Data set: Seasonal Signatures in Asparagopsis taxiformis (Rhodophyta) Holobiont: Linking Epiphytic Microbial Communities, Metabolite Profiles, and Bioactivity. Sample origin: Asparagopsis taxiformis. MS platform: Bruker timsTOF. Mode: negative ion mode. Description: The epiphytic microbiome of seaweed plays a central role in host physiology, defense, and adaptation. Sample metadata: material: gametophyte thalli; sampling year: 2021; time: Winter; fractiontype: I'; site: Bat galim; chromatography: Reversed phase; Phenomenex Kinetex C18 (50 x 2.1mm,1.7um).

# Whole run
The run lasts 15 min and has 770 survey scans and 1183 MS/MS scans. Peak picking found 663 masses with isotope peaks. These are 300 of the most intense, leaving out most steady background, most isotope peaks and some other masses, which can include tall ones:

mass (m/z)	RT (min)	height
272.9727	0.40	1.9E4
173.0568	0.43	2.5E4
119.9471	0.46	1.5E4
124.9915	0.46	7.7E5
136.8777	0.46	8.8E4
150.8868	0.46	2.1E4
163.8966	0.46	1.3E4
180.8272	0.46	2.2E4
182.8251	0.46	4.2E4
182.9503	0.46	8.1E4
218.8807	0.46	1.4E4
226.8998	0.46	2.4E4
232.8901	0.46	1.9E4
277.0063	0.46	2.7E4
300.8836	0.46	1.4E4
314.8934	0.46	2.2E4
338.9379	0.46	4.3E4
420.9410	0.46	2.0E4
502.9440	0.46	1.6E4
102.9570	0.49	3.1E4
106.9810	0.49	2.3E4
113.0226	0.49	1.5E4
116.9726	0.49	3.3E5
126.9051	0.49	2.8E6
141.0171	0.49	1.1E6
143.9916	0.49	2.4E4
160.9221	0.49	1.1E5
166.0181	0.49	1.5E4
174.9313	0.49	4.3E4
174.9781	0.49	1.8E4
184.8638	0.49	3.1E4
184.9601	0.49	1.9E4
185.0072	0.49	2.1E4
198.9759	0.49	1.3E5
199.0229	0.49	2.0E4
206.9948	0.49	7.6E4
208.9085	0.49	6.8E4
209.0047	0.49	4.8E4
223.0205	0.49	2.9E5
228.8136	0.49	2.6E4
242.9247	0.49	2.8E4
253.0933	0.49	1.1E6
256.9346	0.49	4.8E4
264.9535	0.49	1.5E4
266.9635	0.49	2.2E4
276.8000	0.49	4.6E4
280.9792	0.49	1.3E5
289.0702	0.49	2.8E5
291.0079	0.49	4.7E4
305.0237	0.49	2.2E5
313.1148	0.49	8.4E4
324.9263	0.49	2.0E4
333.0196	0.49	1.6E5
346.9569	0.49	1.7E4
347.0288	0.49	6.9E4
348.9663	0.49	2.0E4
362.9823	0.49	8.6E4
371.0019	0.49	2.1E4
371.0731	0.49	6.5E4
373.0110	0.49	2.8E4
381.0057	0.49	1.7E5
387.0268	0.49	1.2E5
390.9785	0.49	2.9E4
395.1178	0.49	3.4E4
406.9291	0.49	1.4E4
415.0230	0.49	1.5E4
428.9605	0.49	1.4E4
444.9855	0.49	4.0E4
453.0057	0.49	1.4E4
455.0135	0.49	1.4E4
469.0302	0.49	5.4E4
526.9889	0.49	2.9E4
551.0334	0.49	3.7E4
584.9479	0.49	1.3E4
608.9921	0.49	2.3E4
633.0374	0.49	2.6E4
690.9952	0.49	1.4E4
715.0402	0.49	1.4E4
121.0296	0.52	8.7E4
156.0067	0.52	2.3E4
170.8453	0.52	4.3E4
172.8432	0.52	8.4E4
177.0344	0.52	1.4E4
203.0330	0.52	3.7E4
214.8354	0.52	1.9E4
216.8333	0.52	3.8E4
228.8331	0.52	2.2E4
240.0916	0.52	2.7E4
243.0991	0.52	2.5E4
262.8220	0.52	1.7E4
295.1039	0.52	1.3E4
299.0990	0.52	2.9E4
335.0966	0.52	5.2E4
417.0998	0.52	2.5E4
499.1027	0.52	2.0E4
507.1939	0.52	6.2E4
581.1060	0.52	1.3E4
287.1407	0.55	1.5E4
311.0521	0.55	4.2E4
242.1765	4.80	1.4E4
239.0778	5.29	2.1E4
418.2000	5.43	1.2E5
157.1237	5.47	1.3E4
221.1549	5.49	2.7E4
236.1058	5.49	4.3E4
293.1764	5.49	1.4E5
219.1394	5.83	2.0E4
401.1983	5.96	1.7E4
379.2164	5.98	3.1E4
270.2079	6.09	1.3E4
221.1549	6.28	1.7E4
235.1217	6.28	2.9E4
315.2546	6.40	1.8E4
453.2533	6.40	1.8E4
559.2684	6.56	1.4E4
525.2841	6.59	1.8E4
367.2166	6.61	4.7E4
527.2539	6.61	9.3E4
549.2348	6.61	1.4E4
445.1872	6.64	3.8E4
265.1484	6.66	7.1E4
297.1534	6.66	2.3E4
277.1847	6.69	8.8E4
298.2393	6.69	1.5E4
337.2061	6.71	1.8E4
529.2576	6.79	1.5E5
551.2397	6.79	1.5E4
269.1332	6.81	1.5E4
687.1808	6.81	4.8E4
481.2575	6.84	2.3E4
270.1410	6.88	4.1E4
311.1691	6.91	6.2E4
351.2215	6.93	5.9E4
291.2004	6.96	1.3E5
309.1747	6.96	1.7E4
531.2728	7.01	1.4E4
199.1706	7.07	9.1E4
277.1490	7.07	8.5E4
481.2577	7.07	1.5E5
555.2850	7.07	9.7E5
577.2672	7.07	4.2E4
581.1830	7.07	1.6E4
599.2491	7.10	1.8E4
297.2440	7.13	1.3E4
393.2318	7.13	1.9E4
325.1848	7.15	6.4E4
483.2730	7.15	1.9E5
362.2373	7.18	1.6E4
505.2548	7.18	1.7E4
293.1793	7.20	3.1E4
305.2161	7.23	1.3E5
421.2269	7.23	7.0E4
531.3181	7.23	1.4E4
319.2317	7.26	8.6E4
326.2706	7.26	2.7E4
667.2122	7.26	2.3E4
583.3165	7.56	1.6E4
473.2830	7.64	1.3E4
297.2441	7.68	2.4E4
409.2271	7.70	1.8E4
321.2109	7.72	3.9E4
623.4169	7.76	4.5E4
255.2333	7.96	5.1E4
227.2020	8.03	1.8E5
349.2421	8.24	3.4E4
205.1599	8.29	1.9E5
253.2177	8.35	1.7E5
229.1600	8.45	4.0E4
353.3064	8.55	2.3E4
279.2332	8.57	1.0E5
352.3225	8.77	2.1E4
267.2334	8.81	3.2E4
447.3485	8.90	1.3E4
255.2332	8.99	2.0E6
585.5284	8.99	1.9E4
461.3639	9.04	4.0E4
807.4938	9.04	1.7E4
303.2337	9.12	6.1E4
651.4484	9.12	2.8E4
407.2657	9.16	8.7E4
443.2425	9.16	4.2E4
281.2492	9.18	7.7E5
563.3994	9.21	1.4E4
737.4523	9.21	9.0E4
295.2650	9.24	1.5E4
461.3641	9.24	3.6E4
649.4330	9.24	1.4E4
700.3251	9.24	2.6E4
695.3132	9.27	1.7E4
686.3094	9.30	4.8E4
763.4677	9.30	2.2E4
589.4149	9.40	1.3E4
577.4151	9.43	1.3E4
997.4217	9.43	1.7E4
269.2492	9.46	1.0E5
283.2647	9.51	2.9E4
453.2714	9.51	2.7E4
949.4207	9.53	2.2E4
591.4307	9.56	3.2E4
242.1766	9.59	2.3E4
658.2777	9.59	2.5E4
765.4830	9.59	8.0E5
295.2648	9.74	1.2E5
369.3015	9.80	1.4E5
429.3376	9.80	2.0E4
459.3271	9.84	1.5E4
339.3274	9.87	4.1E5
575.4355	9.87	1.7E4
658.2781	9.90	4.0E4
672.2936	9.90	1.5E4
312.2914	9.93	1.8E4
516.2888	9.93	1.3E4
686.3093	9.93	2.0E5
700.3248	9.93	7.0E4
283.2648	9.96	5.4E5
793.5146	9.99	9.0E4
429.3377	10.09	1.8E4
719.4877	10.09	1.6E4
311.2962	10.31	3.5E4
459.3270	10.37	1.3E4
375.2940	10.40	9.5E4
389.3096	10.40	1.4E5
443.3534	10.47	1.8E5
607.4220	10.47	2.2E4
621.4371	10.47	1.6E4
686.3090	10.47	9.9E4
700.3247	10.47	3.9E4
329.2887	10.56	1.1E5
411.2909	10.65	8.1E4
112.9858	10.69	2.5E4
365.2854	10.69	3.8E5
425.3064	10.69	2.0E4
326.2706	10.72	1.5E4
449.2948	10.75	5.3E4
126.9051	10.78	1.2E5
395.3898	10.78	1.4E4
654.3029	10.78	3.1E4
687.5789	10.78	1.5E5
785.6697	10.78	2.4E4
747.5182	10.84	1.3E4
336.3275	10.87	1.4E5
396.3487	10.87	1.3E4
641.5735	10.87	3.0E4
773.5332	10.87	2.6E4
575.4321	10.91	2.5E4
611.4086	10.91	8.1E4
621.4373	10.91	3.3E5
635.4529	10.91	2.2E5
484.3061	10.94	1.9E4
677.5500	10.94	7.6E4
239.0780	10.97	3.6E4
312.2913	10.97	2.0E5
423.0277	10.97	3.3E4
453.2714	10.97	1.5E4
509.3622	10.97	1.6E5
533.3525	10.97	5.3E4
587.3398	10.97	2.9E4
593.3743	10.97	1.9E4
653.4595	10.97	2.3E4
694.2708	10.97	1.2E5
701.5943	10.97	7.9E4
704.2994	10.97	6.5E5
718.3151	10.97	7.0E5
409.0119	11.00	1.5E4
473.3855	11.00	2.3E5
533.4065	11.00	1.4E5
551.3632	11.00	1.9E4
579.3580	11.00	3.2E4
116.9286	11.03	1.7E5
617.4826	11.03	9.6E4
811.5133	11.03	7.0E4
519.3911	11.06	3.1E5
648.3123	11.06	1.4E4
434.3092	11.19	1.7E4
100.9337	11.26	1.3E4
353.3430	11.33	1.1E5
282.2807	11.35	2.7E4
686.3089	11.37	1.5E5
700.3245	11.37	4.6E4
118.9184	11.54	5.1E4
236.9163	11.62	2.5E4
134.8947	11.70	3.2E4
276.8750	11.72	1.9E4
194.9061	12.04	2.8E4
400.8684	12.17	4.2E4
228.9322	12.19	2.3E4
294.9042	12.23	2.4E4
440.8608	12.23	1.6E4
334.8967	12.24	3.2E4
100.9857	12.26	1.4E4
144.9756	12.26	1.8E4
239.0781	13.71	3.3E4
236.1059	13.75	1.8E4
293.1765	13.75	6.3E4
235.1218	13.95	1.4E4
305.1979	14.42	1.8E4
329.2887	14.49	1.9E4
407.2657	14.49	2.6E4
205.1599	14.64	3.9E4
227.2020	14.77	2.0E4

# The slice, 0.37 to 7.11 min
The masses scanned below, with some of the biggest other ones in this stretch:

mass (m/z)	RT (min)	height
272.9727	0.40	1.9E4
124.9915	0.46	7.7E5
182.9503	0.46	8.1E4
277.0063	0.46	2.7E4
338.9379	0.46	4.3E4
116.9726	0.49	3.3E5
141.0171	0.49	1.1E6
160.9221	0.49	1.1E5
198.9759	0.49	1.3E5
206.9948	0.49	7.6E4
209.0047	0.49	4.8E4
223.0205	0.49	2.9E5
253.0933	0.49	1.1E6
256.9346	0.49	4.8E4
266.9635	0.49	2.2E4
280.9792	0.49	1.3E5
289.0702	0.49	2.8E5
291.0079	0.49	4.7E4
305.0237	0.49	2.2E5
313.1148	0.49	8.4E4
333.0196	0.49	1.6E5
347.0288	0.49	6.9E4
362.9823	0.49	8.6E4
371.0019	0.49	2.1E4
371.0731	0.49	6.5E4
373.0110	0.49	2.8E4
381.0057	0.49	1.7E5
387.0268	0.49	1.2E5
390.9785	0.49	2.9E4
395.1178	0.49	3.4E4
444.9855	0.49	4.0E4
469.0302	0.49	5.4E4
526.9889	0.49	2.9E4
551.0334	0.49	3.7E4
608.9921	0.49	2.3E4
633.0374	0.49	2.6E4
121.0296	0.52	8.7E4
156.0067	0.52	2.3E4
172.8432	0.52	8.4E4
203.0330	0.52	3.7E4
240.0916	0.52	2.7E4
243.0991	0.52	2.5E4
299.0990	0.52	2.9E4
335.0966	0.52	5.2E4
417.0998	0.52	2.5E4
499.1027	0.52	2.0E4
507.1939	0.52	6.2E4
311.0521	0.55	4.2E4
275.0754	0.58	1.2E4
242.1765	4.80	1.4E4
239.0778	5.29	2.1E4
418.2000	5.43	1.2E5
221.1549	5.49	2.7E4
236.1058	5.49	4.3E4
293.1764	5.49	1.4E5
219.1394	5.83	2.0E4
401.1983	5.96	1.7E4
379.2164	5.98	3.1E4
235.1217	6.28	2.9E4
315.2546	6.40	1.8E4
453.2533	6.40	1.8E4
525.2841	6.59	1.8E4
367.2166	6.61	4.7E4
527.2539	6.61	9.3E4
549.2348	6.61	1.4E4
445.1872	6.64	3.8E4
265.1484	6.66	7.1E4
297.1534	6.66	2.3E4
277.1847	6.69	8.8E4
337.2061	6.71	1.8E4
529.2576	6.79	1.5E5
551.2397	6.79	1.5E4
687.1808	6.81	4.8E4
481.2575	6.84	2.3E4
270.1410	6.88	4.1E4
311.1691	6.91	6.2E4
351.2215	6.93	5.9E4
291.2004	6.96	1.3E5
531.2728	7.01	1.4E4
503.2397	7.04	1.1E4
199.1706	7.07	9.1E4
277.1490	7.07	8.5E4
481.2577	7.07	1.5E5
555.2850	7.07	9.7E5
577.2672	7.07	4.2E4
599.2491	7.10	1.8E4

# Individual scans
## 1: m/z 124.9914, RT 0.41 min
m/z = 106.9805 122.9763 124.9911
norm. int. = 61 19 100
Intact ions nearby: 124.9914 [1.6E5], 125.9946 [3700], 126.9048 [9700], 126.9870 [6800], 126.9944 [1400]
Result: Ion C2H5O4S-, likely [M-H]- of C2H6O4S; structure open. Estimated probability 0.98.
Ranked candidates for C2H6O4S [M-H]-:
- 50% Isethionic acid, O=S(=O)(O)CCO
- 5% 1-hydroxyethane-1-sulfonic acid, CC(O)S(=O)(=O)O
- 45% not listed
Fragment ions:
- m/z 106.9805 C2H3O3S- (loss of H2O)
- m/z 124.9911 C2H5O4S- precursor

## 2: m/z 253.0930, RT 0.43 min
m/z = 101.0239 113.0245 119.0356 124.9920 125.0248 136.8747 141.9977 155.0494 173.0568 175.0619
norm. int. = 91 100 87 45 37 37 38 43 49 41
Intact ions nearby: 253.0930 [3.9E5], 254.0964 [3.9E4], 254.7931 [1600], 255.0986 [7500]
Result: Composition C9H17O8-; not identified further. Estimated probability 1.00.
Ranked candidates for C9H18O8 [M-H]-:
- 6% 3-(2,3-dihydroxypropoxy)-6-(hydroxymethyl)oxane-2,4,5-triol, OCC(O)COC1C(O)OC(CO)C(O)C1O
- 4% 2-(alpha-galactosyl)glycerol, OCC(CO)OC1OC(CO)C(O)C(O)C1O
- 90% not listed
Fragment ions:
- m/z 101.0239 C4H5O3-
- m/z 113.0245 C5H5O3-
- m/z 119.0356 C4H7O4-
- m/z 125.0248 C6H5O3-
- m/z 175.0619 C7H11O5- (loss of C2H6O3)

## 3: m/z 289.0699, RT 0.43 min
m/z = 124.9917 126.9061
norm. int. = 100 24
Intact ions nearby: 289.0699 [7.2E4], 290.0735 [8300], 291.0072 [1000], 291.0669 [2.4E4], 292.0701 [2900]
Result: Elutes with scan 2, and the two masses fit one molecule, C9H18O8, as [M-H]- there and [M+Cl]- here. That would make the ion C9H18ClO8-.

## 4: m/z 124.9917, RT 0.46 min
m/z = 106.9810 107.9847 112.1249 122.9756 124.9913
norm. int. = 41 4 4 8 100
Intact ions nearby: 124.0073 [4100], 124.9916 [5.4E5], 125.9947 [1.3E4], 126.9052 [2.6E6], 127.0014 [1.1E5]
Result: [M-H]- of C2H6O4S, probably Isethionic acid, O=S(=O)(O)CCO. Estimated probability 0.73.
Ranked candidates for C2H6O4S [M-H]-:
- 73% Isethionic acid, O=S(=O)(O)CCO
- 27% not listed
Fragment ions:
- m/z 106.9810 C2H3O3S- (loss of H2O)
- m/z 124.9913 C2H5O4S- precursor

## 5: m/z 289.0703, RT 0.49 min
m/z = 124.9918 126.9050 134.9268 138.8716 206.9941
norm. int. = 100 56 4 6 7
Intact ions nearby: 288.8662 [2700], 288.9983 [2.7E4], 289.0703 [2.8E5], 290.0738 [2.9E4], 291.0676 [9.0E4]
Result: Comes out with scan 2, and the two masses fit one molecule, C9H18O8, as [M-H]- there and [M+Cl]- here. So this ion is probably C9H18ClO8-.

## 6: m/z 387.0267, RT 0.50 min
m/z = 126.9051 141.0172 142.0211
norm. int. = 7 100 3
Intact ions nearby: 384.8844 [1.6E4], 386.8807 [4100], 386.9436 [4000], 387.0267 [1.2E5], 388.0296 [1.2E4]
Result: Probably not a sample metabolite as such: salt cluster ion, C10H15O10Na4-. Estimated probability 0.82.

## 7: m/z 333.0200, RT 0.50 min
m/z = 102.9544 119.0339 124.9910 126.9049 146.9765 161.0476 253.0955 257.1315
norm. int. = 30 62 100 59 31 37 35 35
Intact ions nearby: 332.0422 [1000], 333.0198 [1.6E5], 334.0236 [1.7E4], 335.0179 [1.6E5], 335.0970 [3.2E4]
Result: Ion formula probably C9H18BrO8-. This scan alone may not settle the call. Some main peaks are unassigned, so the spectrum may be mixed.

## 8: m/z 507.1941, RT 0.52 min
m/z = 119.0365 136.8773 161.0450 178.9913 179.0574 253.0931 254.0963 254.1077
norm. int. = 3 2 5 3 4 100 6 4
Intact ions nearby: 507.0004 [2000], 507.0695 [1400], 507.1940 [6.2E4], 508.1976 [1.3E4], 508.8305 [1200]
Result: Elutes with scan 2, and the two masses fit one molecule, C9H18O8, as [M-H]- there and [2M-H]- here. So this ion is probably C18H35O16-.
Fragment ions:
- m/z 161.0450 C6H9O5-
- m/z 253.0931 C9H17O8-

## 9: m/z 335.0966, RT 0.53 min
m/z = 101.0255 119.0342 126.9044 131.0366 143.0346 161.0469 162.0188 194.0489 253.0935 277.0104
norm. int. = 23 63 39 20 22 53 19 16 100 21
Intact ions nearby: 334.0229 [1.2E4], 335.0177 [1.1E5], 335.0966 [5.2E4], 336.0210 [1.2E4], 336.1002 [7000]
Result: Appears at about the same time as scan 2, and the two masses fit one molecule, C9H18O8, as [M-H]- there and [M-H+CH3COONa]- here. So this ion is probably C11H20NaO10-.

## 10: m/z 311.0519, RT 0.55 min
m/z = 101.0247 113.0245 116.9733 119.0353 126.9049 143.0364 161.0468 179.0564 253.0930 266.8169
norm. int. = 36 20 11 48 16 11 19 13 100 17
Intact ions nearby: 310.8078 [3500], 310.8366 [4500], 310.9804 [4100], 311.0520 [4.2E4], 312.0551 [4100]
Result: No confident match or formula.

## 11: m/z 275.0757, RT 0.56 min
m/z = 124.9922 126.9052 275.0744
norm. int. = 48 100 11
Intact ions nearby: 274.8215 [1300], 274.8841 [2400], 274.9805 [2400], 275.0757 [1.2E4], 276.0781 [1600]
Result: Composition C9H16NaO8-; not identified further. This ion alone may not settle the call. Some main peaks are unassigned, so the spectrum may be mixed.

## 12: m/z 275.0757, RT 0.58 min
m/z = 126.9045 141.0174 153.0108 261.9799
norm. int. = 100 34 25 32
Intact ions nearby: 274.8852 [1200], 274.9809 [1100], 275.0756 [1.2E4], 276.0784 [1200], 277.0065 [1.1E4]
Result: Composition C9H16NaO8-; not identified further. This ion alone may not settle the call. Some main peaks are unassigned, so the spectrum may be mixed.

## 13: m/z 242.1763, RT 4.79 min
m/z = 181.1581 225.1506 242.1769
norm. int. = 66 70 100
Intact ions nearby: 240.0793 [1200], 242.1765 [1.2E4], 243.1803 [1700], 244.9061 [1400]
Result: Ion C13H24NO3-, likely [M-H]- of C13H25NO3; structure open. Estimated probability 0.99.
Ranked candidates for C13H25NO3 [M-H]-:
- 17% 13-amino-13-oxotridecanoic acid, NC(=O)CCCCCCCCCCCC(=O)O (in silico)
- 83% not listed
Fragment ions:
- m/z 225.1506 C13H21O3- (loss of NH3)
- m/z 242.1769 C13H24NO3- precursor

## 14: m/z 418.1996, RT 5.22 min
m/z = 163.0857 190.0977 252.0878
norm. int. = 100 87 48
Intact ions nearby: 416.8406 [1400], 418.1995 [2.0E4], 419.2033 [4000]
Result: Ion formula probably C22H24N7O2-. This scan alone may not settle the call. Estimated probability 0.84.
Fragment ions:
- m/z 163.0857 C7H9N5-•

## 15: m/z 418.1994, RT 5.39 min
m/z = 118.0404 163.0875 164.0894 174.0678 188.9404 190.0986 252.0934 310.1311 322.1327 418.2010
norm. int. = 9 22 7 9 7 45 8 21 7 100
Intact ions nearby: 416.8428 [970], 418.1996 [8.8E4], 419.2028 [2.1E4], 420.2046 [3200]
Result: Ion C22H24N7O2-, likely [M-H]- of C22H25N7O2; structure open. Estimated probability 0.73.
Fragment ions:
- m/z 118.0404 C6H4N3-
- m/z 163.0875 C9H11N2O-
- m/z 174.0678 C9H8N3O-
- m/z 190.0986 C10H12N3O-
- m/z 310.1311 C16H16N5O2-
- m/z 418.2010 C22H24N7O2- precursor

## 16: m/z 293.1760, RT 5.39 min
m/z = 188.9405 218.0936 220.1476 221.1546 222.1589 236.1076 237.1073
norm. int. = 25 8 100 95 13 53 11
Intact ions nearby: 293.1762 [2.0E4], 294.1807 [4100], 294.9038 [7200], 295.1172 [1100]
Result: Ion C17H25O4-, likely [M-H]- of C17H26O4; structure open. Estimated probability 0.73. Class: Prenol lipids. This scan alone may not settle the call.
Ranked candidates for C17H26O4 [M-H]-:
- 27% 6-Gingerol, CCCCCC(O)CC(=O)CCc1ccc(O)c(OC)c1
- 5% Embelin, CCCCCCCC=CCCc1c(O)c(O)cc(O)c1O
- 68% not listed
Fragment ions:
- m/z 220.1476 C14H20O2-•
- m/z 221.1546 C14H21O2- (loss of C3H4O2)

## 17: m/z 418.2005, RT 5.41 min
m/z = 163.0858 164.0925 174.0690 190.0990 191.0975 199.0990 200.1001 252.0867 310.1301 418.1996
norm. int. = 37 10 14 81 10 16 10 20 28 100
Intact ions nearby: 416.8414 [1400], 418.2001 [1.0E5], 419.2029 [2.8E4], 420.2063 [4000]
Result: Ion C22H24N7O2-, likely [M-H]- of C22H25N7O2; structure open. Estimated probability 0.75.
Fragment ions:
- m/z 163.0858 C7H9N5-•
- m/z 174.0690 C11H10O2-•
- m/z 190.0990 C10H12N3O-
- m/z 199.0990 C11H11N4-
- m/z 310.1301 C16H16N5O2-
- m/z 418.1996 C22H24N7O2- precursor

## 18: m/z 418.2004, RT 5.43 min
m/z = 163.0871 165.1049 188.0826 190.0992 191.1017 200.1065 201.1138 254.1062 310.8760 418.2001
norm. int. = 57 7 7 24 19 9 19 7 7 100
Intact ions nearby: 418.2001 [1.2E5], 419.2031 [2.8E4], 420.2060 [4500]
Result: Ion formula probably C22H24N7O2-. This scan alone may not settle the call. Estimated probability 0.83.
Ranked candidates for C22H25N7O2 [M-H]-:
- 24% Cn1cc(-c2[nH]c3cc(NC(=O)C(N)C4CCCCC4)cc4c3c2C=NNC4=O)cn1
- 3% Cc1n[nH]c(C)c1Cc1c(C(=O)N2CCC(c3ccnc4ccnn34)CC2)noc1C
- 73% not listed
Fragment ions:
- m/z 163.0871 C9H11N2O-
- m/z 188.0826 C10H10N3O-
- m/z 190.0992 C10H12N3O-
- m/z 200.1065 C11H12N4-•
- m/z 201.1138 C11H13N4-
- m/z 254.1062 C15H14N2O2-•
- m/z 418.2001 C22H24N7O2- precursor

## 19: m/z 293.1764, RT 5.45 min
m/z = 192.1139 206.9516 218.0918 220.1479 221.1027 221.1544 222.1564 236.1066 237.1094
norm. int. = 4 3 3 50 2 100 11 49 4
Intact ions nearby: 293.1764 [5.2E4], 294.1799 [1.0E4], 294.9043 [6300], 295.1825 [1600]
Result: [M-H]- of C17H26O4; a weak lead is CC(C)(C)C1=CC(O)(CCC(=O)O)C=C(C(C)(C)C)C1=O or something close to it. Estimated probability 0.51.
Ranked candidates for C17H26O4 [M-H]-:
- 44% CC(C)(C)C1=CC(O)(CCC(=O)O)C=C(C(C)(C)C)C1=O
- 10% 2-(3,5-ditert-butyl-4-hydroxyphenoxy)propanoic acid, CC(Oc1cc(C(C)(C)C)c(O)c(C(C)(C)C)c1)C(=O)O
- 46% not listed
Fragment ions:
- m/z 220.1479 C14H20O2-•
- m/z 221.1544 C14H21O2- (loss of C3H4O2)

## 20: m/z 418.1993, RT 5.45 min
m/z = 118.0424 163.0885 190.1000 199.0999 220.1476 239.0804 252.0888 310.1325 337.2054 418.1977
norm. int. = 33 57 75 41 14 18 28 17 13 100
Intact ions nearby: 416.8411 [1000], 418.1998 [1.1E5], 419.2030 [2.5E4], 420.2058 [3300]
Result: Ion formula probably C22H24N7O2-. This scan alone may not settle the call. Estimated probability 0.83.
Ranked candidates for C22H25N7O2 [M-H]-:
- 24% Cn1cc(-c2[nH]c3cc(NC(=O)C(N)C4CCCCC4)cc4c3c2C=NNC4=O)cn1
- 3% Cc1n[nH]c(C)c1Cc1c(C(=O)N2CCC(c3ccnc4ccnn34)CC2)noc1C
- 73% not listed
Fragment ions:
- m/z 118.0424 C8H6O-•
- m/z 163.0885 C9H11N2O-
- m/z 190.1000 C12H14O2-•
- m/z 199.0999 C11H11N4-
- m/z 220.1476 C14H20O2-•
- m/z 239.0804 C12H9N5O-•
- m/z 252.0888 C13H10N5O-
- m/z 418.1977 C22H24N7O2- precursor

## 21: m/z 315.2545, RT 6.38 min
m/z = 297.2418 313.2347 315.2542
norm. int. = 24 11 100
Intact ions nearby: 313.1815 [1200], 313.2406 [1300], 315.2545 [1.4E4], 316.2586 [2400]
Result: Composition C18H35O4-; not identified further. This scan alone may not settle the call.

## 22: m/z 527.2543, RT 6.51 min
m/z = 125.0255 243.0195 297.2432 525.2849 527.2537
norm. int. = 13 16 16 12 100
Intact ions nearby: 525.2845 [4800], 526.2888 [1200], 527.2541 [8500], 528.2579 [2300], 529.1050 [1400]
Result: Ion formula probably C23H43O11S-. This scan alone may not settle the call.

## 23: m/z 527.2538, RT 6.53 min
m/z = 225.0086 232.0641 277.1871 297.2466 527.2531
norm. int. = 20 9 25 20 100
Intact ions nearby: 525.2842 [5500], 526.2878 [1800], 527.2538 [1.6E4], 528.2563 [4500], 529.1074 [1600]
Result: Composition C23H43O11S-; not identified further. This scan alone may not settle the call.

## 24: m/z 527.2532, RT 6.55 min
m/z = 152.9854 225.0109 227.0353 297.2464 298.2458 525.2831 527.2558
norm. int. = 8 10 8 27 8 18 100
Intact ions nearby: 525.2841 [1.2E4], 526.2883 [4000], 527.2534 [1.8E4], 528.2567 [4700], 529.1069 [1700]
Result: Ion formula probably C23H43O11S-. This scan alone may not settle the call.

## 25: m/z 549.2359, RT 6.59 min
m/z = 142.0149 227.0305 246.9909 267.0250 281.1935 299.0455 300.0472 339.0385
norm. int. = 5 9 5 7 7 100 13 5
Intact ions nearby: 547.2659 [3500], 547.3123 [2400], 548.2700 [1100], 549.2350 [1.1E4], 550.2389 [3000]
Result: Probably SQMG 14:0, C23H44O11S, as [M+Na-2H]-. This ion alone may not settle the call. Estimated probability 0.77.
Fragment ions:
- m/z 281.1935 C17H29OS-
- m/z 299.0455 C9H15O9S-
- m/z 339.0385 C11H15O10S-

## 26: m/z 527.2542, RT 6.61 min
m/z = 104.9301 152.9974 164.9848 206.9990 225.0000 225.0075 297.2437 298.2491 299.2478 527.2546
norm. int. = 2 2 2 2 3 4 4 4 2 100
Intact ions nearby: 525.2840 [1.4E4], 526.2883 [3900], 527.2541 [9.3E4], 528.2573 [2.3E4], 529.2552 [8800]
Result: Appears at about the same time as scan 25, and together they fit one molecule, C23H44O11S, as [M+Na-2H]- there and [M-H]- here. That would make the ion C23H43O11S-.

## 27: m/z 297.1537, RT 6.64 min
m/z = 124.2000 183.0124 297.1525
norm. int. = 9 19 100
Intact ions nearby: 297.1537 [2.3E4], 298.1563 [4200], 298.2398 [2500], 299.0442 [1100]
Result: Ion C16H25O3S-, likely [M-H]- of C16H26O3S; structure open. This scan alone may not settle the call. Estimated probability 0.93.
Ranked candidates for C16H26O3S [M-H]-:
- 17% 4-decan-3-ylbenzenesulfonic acid, CCCCCCCC(CC)c1ccc(S(=O)(=O)O)cc1
- 6% 4-decan-2-ylbenzenesulfonic acid, CCCCCCCCC(C)c1ccc(S(=O)(=O)O)cc1
- 4% 4-decylbenzenesulfonic acid, CCCCCCCCCCc1ccc(S(=O)(=O)O)cc1
- 4% 4-decan-5-ylbenzenesulfonic acid, CCCCCC(CCCC)c1ccc(S(=O)(=O)O)cc1
- 3% C10-LAS, CCCCCCC(CCC)c1ccc(S(=O)(=O)O)cc1
- 66% not listed
Fragment ions:
- m/z 183.0124 C8H7O3S-
- m/z 297.1525 C16H25O3S- precursor

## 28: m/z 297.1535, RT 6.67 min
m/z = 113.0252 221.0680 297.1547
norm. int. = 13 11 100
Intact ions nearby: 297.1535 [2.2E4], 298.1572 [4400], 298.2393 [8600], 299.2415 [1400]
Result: Ion formula probably C16H25O3S-. This scan alone may not settle the call. Estimated probability 0.71.
Fragment ions:
- m/z 113.0252 C5H5O3-
- m/z 297.1547 C16H25O3S- precursor

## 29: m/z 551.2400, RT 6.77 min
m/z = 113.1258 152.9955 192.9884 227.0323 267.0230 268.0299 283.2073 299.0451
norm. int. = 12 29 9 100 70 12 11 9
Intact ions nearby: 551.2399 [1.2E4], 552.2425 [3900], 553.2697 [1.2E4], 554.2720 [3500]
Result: Probably LPG 20:5, C26H43O9P, as [M+Na-2H]-. This ion alone may not settle the call. Estimated probability 0.84.
Fragment ions:
- m/z 192.9884 C3H7NaO6P-
- m/z 283.2073 C20H27O-

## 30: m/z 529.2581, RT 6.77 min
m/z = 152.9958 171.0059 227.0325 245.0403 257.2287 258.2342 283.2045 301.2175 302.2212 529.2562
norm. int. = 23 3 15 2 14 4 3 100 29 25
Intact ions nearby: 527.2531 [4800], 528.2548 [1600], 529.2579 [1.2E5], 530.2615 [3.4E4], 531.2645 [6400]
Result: Appears at about the same time as scan 29, and together they fit one molecule, C26H43O9P, as [M+Na-2H]- there and [M-H]- here. lysophosphatidylglycerol; LPG 20:5; C26H43O9P; [M-H]-.
Fragment ions:
- m/z 152.9958 C3H6O5P-
- m/z 227.0325 C6H12O7P-
- m/z 301.2175 C20H29O2-

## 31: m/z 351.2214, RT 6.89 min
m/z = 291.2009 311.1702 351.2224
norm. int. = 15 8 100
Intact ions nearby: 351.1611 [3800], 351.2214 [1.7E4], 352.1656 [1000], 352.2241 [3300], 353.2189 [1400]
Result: Ion formula probably C17H35O5S-. Estimated probability 0.80.
Fragment ions:
- m/z 291.2009 C15H31O3S- (loss of C2H4O2)
- m/z 351.2224 C17H35O5S- precursor

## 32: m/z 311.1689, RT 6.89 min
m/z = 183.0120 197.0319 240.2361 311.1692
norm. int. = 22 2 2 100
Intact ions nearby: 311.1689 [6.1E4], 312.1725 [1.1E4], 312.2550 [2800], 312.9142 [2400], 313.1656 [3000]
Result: Likely C11-LAS, CCCCCCC(CCCC)c1ccc(S(=O)(=O)O)cc1 or a close isomer (C17H28O3S, [M-H]-). Estimated probability 0.82. Class: Benzene and substituted derivatives.
Ranked candidates for C17H28O3S [M-H]-:
- 42% C11-LAS, CCCCCCC(CCCC)c1ccc(S(=O)(=O)O)cc1
- 13% 4-undecan-3-ylbenzenesulfonic acid, CCCCCCCCC(CC)c1ccc(S(=O)(=O)O)cc1
- 13% 4-undecylbenzenesulfonic acid, CCCCCCCCCCCc1ccc(S(=O)(=O)O)cc1
- 32% not listed
Fragment ions:
- m/z 183.0120 C8H7O3S-
- m/z 311.1692 C17H27O3S- precursor

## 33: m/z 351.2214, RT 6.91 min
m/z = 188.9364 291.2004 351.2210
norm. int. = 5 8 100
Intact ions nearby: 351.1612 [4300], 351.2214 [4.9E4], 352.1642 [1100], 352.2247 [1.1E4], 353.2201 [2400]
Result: Ion formula probably C17H35O5S-. Estimated probability 0.80.
Fragment ions:
- m/z 291.2004 C15H31O3S- (loss of C2H4O2)
- m/z 351.2210 C17H35O5S- precursor

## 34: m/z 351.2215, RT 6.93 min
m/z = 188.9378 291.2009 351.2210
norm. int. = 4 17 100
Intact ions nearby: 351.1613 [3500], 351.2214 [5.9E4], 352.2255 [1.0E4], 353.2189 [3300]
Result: Ion formula probably C17H35O5S-. Estimated probability 0.80.
Fragment ions:
- m/z 291.2009 C15H31O3S- (loss of C2H4O2)
- m/z 351.2210 C17H35O5S- precursor

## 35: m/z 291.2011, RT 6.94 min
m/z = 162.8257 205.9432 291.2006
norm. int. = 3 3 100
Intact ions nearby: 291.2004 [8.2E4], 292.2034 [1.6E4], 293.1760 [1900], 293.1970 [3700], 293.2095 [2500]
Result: Ion formula probably C15H31O3S-. This ion alone may not settle the call.

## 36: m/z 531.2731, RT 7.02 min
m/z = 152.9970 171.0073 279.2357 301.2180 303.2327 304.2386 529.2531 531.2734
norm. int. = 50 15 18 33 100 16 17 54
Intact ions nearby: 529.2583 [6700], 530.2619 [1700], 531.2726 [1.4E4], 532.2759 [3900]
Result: Tentatively the lipid LPG 20:4 (C26H45O9P, [M-H]-). Estimated probability 0.63.
Fragment ions:
- m/z 171.0073 C3H8O6P-
- m/z 301.2180 C20H29O2-
- m/z 303.2327 C20H31O2-
- m/z 531.2734 C26H44O9P- precursor

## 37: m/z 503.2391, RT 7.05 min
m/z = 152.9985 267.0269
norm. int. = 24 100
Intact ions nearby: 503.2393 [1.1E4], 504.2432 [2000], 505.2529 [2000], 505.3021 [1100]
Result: Composition C22H41NaO9P-; not identified further. This ion alone may not settle the call.

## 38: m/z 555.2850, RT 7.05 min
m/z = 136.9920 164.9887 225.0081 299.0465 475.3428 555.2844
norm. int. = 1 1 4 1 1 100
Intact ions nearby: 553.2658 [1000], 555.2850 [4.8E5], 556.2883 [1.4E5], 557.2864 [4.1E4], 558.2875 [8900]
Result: Tentatively the lipid SQMG 16:0 (C25H48O11S, [M-H]-). Estimated probability 0.51.
Fragment ions:
- m/z 136.9920 C3H5O4S-
- m/z 225.0081 C6H9O7S-
- m/z 555.2844 C25H47O11S- precursor

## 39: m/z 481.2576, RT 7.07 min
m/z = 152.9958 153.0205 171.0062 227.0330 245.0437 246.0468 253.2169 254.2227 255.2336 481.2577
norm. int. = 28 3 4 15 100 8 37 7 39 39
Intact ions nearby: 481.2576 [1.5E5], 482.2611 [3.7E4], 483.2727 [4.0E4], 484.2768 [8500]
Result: Level 3: LPG 16:1 | C22H43O9P | [M-H]-. The chain is known only by its carbons and double bonds.
Fragment ions:
- m/z 152.9958 C3H6O5P-
- m/z 171.0062 C3H8O6P-
- m/z 227.0330 C6H12O7P-
- m/z 245.0437 C6H14O8P-
- m/z 253.2169 C16H29O2-
- m/z 255.2336 C16H31O2-
- m/z 481.2577 C22H42O9P- precursor

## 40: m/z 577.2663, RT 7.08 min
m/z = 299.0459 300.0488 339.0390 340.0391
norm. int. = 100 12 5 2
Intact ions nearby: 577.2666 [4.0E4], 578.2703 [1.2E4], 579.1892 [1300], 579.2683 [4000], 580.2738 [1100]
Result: Elutes with scan 38, and together they fit one molecule, C25H48O11S, as [M-H]- there and [M+Na-2H]- here. The ion is then C25H46NaO11S-.

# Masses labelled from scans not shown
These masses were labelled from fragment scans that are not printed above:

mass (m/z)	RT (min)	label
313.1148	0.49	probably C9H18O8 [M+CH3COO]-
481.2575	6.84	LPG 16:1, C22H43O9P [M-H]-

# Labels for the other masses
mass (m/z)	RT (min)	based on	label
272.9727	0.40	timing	probably [2M+Na-2H]- of the molecule that gives 124.9915 (likely Isethionic acid)
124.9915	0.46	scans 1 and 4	likely Isethionic acid, C2H6O4S [M-H]-
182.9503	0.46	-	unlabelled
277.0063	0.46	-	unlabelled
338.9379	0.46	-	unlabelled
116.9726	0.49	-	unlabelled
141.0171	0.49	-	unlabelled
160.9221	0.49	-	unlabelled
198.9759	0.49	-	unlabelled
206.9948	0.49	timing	probably [M-H+CH3COONa]- of the molecule that gives 124.9915 (likely Isethionic acid)
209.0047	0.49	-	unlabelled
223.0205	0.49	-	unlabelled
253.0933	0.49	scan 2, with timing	probably [M-H]- of the molecule that gives 313.1148 (C9H18O8)
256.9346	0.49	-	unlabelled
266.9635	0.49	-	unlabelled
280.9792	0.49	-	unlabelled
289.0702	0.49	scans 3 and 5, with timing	probably [M+Cl]- of the molecule that gives 313.1148 (C9H18O8)
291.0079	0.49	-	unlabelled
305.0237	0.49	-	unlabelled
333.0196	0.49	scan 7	tentatively C9H18BrO8- (the spectrum may be mixed)
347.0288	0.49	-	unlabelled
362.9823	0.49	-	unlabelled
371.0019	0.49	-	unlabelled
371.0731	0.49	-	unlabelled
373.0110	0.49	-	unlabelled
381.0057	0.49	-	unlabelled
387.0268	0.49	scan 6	probably a salt cluster ion
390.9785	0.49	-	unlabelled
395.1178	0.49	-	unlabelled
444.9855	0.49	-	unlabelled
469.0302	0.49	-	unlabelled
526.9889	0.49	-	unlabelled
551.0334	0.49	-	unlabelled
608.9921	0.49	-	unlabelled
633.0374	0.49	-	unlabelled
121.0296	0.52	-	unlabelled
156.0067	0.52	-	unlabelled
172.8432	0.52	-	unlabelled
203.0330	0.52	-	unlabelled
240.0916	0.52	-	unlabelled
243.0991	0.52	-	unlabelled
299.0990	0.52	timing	probably [M+HCOO]- of the molecule that gives 313.1148 (C9H18O8)
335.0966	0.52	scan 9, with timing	probably [M-H+CH3COONa]- of the molecule that gives 313.1148 (C9H18O8)
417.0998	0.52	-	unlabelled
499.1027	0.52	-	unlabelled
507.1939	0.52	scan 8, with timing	probably [2M-H]- of the molecule that gives 313.1148 (C9H18O8)
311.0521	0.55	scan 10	unlabelled
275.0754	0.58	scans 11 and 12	probably C9H16NaO8- (the spectrum may be mixed)
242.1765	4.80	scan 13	probably C13H25NO3 [M-H]-
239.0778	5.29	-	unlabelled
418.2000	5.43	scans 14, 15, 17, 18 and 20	probably C22H25N7O2 [M-H]-
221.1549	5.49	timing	probably an in-source fragment of the molecule that gives 293.1764 (tentatively CC(C)(C)C1=CC(O)(CCC(=O)O)C=C(C(C)(C)C)C1=O or an isomer), usually a lab contaminant
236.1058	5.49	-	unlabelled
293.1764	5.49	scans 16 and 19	tentatively CC(C)(C)C1=CC(O)(CCC(=O)O)C=C(C(C)(C)C)C1=O or an isomer, C17H26O4 [M-H]-, usually a lab contaminant
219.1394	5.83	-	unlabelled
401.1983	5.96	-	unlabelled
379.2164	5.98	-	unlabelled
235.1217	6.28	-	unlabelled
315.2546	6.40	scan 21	probably C18H35O4-
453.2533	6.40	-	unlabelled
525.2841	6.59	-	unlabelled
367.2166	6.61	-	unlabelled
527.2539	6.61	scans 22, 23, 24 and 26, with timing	probably [M-H]- of the molecule that gives 549.2348 (likely SQMG 14:0)
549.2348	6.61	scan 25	likely SQMG 14:0, C23H44O11S [M+Na-2H]-
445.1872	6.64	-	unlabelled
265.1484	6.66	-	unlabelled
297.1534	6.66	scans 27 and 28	probably C16H26O3S [M-H]-
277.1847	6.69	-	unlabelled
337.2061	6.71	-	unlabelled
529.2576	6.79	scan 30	LPG 20:5, C26H43O9P [M-H]-
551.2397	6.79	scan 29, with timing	probably [M+Na-2H]- of the molecule that gives 529.2576 (LPG 20:5)
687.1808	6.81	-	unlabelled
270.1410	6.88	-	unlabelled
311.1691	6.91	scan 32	likely C11-LAS or an isomer, C17H28O3S [M-H]-, usually a lab contaminant
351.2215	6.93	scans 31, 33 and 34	tentatively C17H35O5S-
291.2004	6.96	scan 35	tentatively C15H31O3S-
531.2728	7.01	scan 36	tentatively LPG 20:4, C26H45O9P [M-H]-
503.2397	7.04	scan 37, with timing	probably [M+Na-2H]- of the molecule that gives 481.2577 (LPG 16:1)
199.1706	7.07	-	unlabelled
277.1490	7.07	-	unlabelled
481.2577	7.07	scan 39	LPG 16:1, C22H43O9P [M-H]-
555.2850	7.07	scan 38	tentatively SQMG 16:0, C25H48O11S [M-H]-
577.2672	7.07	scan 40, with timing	probably [M+Na-2H]- of the molecule that gives 555.2850 (tentatively SQMG 16:0)
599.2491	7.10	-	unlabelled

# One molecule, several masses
- At 0.46 min, 3 masses probably come from one molecule, likely Isethionic acid (C2H6O4S): 124.9915 [M-H]-, 206.9948 [M-H+CH3COONa]- and 272.9727 [2M+Na-2H]-.
- At 0.49 min, 6 masses probably come from one molecule, C9H18O8: 313.1148 [M+CH3COO]-, 253.0933 [M-H]-, 299.0990 [M+HCOO]-, 289.0702 [M+Cl]-, 335.0966 [M-H+CH3COONa]- and 507.1939 [2M-H]-.
- At 5.49 min, 2 masses probably come from one molecule, tentatively CC(C)(C)C1=CC(O)(CCC(=O)O)C=C(C(C)(C)C)C1=O or an isomer (C17H26O4), usually a lab contaminant: 293.1764 [M-H]- and 221.1549 fragment.
- At 6.61 min, 2 masses probably come from one molecule, likely SQMG 14:0 (C23H44O11S): 549.2348 [M+Na-2H]- and 527.2539 [M-H]-.
- At 6.79 min, 2 masses probably come from one molecule, LPG 20:5 (C26H43O9P): 529.2576 [M-H]- and 551.2397 [M+Na-2H]-.
- At 7.07 min, 2 masses probably come from one molecule, LPG 16:1 (C22H43O9P): 481.2577 [M-H]- and 503.2397 [M+Na-2H]-.
- At 7.07 min, 2 masses probably come from one molecule, tentatively SQMG 16:0 (C25H48O11S): 555.2850 [M-H]- and 577.2672 [M+Na-2H]-.